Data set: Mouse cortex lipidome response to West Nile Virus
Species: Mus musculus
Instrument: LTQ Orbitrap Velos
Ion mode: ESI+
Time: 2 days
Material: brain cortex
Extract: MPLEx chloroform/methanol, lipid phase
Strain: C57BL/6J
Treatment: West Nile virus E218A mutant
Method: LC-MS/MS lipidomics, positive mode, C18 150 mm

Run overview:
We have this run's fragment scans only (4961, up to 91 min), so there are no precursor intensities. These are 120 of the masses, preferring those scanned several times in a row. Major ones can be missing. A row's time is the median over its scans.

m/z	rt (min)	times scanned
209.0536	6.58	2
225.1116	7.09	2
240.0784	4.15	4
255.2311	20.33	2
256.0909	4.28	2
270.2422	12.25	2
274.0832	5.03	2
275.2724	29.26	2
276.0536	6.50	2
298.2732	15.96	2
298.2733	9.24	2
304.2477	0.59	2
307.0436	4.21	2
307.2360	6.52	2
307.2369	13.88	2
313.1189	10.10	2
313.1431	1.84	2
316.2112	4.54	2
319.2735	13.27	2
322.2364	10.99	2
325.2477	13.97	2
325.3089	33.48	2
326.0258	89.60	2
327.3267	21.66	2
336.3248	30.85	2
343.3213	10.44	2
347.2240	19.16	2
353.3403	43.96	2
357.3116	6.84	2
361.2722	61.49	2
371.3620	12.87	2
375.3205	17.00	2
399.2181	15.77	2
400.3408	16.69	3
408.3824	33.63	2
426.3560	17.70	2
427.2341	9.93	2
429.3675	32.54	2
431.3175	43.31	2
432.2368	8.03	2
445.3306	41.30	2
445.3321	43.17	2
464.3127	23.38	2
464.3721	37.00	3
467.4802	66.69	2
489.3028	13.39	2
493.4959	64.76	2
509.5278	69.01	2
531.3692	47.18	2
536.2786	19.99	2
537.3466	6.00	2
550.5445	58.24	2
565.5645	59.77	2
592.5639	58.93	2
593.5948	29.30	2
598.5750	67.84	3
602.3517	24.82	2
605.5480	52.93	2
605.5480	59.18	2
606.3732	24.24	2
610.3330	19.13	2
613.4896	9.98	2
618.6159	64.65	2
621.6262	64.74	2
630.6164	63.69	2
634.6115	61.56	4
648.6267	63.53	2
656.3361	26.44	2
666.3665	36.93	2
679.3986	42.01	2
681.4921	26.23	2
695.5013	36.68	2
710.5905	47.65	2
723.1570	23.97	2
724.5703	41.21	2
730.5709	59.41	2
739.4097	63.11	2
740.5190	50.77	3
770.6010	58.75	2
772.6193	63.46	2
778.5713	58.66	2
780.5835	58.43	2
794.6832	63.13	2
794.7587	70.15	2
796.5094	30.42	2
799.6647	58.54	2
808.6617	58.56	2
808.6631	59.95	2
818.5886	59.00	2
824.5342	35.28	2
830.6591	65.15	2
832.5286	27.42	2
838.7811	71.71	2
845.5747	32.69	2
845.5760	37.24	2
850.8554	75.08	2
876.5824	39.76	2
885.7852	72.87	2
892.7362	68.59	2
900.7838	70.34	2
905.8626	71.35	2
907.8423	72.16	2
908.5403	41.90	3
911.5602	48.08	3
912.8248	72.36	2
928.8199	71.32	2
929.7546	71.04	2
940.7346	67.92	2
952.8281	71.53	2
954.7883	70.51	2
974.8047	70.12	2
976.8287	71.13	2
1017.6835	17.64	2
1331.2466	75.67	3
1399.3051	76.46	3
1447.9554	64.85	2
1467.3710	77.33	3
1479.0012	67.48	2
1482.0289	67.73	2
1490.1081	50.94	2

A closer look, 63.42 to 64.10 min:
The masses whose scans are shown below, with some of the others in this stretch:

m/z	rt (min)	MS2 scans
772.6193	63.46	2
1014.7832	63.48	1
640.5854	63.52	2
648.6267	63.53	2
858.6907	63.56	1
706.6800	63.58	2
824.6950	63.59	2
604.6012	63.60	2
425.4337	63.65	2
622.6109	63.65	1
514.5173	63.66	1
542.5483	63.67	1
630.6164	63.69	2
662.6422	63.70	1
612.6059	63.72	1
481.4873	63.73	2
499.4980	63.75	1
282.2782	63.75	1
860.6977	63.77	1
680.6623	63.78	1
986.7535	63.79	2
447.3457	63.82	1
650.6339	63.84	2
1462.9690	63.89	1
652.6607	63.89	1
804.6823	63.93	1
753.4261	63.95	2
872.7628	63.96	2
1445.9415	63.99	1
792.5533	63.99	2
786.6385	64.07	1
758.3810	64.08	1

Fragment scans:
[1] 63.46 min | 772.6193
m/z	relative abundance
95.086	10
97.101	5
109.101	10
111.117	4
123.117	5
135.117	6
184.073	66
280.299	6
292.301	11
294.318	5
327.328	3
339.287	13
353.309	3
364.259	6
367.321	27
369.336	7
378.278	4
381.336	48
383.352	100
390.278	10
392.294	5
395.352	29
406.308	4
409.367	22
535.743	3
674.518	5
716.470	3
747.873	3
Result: Peaks explained: 409.367 C26H49O3+, 395.352 C25H47O3+, 383.352 C24H47O3+, 381.336 C24H45O3+, 367.321 C23H43O3+, 184.073 C5H15NO4P+. ether phosphatidylcholine; PC O-36:2; C44H86NO7P; [M+H]+.

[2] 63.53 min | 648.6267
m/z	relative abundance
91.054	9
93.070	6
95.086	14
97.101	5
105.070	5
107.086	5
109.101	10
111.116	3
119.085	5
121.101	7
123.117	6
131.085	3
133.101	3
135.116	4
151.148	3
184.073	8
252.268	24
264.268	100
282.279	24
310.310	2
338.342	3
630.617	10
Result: Fragments: 282.279 C18H36NO+, 264.268 C18H34N+, 252.268 C17H34N+. Lipid: Cer 18:1;O2/24:1 (C42H81NO3, [M+H]+).

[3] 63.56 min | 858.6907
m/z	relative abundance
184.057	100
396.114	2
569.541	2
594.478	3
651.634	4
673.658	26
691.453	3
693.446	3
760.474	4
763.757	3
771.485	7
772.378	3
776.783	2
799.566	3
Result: Tentative composition C49H97NO8P+. This scan alone may not settle the call.

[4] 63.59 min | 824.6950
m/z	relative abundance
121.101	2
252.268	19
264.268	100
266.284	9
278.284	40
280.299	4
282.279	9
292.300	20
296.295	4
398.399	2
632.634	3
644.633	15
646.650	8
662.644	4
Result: Fragments: 278.284 C19H36N+, 264.268 C18H34N+. Level 3: HexCer 43:2;O2 | C49H93NO8 | [M+H]+.

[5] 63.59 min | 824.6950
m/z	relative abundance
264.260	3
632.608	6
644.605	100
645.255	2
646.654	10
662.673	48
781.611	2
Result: The ion is C49H94NO8+. This scan alone may not settle the call.

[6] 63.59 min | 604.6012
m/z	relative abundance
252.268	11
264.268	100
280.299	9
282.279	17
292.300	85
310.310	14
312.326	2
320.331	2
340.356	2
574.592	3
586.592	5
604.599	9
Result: Fragment formulas: 310.310 C20H40NO+, 292.300 C20H38N+, 282.279 C18H36NO+, 264.268 C18H34N+. [M+H-H2O]+ of Cer 40:1;O2, C40H79NO3 (rule-based lipid annotation).

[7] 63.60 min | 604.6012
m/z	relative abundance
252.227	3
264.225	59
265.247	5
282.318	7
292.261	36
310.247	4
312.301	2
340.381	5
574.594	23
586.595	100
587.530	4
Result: Tentative composition C40H78NO2+.

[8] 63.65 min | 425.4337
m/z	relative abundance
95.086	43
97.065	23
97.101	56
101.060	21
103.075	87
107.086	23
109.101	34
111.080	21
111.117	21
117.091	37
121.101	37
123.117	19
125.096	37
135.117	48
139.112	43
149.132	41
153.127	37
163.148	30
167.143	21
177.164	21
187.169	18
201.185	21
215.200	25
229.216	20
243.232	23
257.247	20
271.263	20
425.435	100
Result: Fragments: 149.132 C11H17+, 139.112 C9H15O+, 135.117 C10H15+, 103.075 C5H11O2+, 97.101 C7H13+, 95.086 C7H11+. The ion is C28H57O2+. Estimated probability 0.98.

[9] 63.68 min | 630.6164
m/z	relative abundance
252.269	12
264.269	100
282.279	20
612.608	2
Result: Assigned ions: 282.279 C18H36NO+, 264.269 C18H34N+, 252.269 C17H34N+. Fragments are those of a ceramide. Mass fits Cer 18:1;O2/24:1, C42H81NO3, as [M+H-H2O]+. Double-bond positions are not determined.

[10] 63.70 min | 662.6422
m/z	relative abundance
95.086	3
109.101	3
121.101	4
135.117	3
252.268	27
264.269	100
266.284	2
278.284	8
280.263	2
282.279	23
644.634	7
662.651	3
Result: Peaks explained: 644.634 C43H82NO2+, 282.279 C18H36NO+, 278.284 C19H36N+, 264.269 C18H34N+, 252.268 C17H34N+, 121.101 C9H13+. Fragments are those of a ceramide. Mass fits Cer 18:1;O2/25:1, C43H83NO3, as [M+H]+.

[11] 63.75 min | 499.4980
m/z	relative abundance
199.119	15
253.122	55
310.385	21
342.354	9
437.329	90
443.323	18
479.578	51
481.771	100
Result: Tentative composition C32H65O3+. What was isolated is the M+2 isotope of that ion.

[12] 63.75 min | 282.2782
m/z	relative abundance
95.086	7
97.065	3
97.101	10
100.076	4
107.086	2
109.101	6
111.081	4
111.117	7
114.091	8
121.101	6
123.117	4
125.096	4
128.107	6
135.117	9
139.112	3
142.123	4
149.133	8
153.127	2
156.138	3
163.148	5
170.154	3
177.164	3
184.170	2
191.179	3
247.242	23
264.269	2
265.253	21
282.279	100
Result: Assigned ions: 265.253 C18H33O+, 247.242 C18H31+, 135.117 C10H15+, 97.101 C7H13+. The ion is C18H36NO+. Estimated probability 1.00. Class: Fatty Acyls.

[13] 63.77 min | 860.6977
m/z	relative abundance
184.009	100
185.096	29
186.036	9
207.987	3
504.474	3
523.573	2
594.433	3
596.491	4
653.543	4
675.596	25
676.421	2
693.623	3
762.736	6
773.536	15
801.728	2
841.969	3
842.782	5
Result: Tentative composition C49H97NO8P+. What was isolated is the M+2 isotope of that ion.

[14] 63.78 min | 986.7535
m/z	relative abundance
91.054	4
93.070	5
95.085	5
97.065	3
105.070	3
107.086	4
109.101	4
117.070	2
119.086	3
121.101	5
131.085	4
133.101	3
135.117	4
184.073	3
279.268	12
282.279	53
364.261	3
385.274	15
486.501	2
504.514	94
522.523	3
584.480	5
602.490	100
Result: Tentative composition C59H105NO8P+. Estimated probability 0.59.
Ranked candidates for C59H104NO8P [M+H]+:
- CCC=CCC=CCC=CCC=CCC=CCC=CCCC(=O)OC(COC=CCCCCCCCCCCCCCC)COP(=O)(O)OCCNC(=O)CCCCCCCCCCCCCCC 0.41
- other 0.59

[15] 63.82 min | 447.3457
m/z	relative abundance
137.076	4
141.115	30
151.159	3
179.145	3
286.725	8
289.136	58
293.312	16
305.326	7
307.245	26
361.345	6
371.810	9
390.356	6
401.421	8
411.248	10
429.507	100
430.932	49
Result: Tentative composition C28H47O4+. This scan alone may not settle the call. Some main peaks are unassigned, so the spectrum may be mixed.

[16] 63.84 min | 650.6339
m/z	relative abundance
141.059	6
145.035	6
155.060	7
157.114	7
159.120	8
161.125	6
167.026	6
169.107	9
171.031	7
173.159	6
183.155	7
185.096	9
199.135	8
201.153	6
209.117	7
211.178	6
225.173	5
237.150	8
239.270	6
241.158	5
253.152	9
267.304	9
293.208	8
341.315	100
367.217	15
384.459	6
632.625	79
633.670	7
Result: Tentative composition C42H82NO3+. What was isolated is the M+2 isotope of that ion.

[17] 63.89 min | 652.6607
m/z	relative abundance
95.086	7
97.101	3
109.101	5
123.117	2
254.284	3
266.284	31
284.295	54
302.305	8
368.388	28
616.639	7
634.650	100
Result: Lipid Cer 42:0;O2 (C42H85NO3, [M+H]+), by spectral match. (ceramide)

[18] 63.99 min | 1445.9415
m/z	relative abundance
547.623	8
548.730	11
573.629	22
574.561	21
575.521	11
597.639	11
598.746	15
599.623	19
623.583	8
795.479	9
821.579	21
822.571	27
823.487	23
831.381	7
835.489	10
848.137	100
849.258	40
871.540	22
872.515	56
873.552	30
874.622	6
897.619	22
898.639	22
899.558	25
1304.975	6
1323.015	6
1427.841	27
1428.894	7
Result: Tentative composition C81H139O17P2+. This ion alone may not settle the call. Some main peaks are unassigned, so the spectrum may be mixed.

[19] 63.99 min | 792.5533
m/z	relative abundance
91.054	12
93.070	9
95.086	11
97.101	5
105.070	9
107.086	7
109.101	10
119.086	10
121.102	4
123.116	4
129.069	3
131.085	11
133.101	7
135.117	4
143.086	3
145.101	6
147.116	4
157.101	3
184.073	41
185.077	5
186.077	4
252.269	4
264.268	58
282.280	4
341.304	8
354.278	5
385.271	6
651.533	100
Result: Assigned ions: 264.268 C18H34N+, 184.073 C5H15NO4P+, 131.085 C10H11+, 109.101 C8H13+, 95.086 C7H11+, 91.054 C7H7+. The ion is C45H79NO8P+. Estimated probability 1.00. Class: Glycerophospholipids.

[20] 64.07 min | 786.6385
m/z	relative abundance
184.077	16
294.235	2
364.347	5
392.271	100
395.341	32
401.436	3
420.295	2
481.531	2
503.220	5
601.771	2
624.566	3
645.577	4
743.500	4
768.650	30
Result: Tentative composition C45H89NO7P+. This scan alone may not settle the call. Estimated probability 0.51.

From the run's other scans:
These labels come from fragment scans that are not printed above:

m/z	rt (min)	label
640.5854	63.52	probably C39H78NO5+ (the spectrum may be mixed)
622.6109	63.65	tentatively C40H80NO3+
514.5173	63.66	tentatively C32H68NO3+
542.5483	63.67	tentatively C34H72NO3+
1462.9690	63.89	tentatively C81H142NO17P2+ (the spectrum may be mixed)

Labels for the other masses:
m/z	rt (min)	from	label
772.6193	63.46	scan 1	PC O-36:2, C44H86NO7P [M+H]+
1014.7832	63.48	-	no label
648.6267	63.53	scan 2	Cer 18:1;O2/24:1, C42H81NO3 [M+H]+
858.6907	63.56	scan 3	tentatively C49H97NO8P+
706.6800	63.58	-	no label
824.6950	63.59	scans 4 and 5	HexCer 43:2;O2, C49H93NO8 [M+H]+
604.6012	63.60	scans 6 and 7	Cer 40:1;O2, C40H79NO3 [M+H-H2O]+
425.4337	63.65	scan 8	C28H57O2+
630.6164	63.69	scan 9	Cer 18:1;O2/24:1, C42H81NO3 [M+H-H2O]+
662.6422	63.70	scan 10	Cer 18:1;O2/25:1, C43H83NO3 [M+H]+
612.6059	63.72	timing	probably [M+H-2H2O]+ of the molecule that gives 630.6164 (Cer 18:1;O2/24:1)
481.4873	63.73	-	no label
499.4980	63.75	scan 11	perhaps an isotope peak of C32H65O3+
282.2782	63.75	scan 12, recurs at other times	C18H36NO+ (perhaps background, or a peak's tail)
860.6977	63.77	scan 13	perhaps an isotope peak of C49H97NO8P+
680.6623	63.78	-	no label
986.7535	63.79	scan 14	tentatively C59H105NO8P+
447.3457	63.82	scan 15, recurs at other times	tentatively C28H47O4+ (the spectrum may be mixed) (perhaps background, or a peak's tail)
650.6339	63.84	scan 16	perhaps an isotope peak of C42H82NO3+
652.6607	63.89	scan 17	putatively Cer 42:0;O2, C42H85NO3 [M+H]+
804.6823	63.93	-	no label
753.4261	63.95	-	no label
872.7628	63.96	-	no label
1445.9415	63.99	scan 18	tentatively C81H139O17P2+ (the spectrum may be mixed)
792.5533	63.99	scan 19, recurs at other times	C45H79NO8P+ (perhaps background, or a peak's tail)
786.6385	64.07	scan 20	tentatively C45H89NO7P+
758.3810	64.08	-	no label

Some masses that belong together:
- At 63.69 min, 2 masses probably come from one molecule, Cer 18:1;O2/24:1 (C42H81NO3): 630.6164 [M+H-H2O]+ and 612.6059 [M+H-2H2O]+.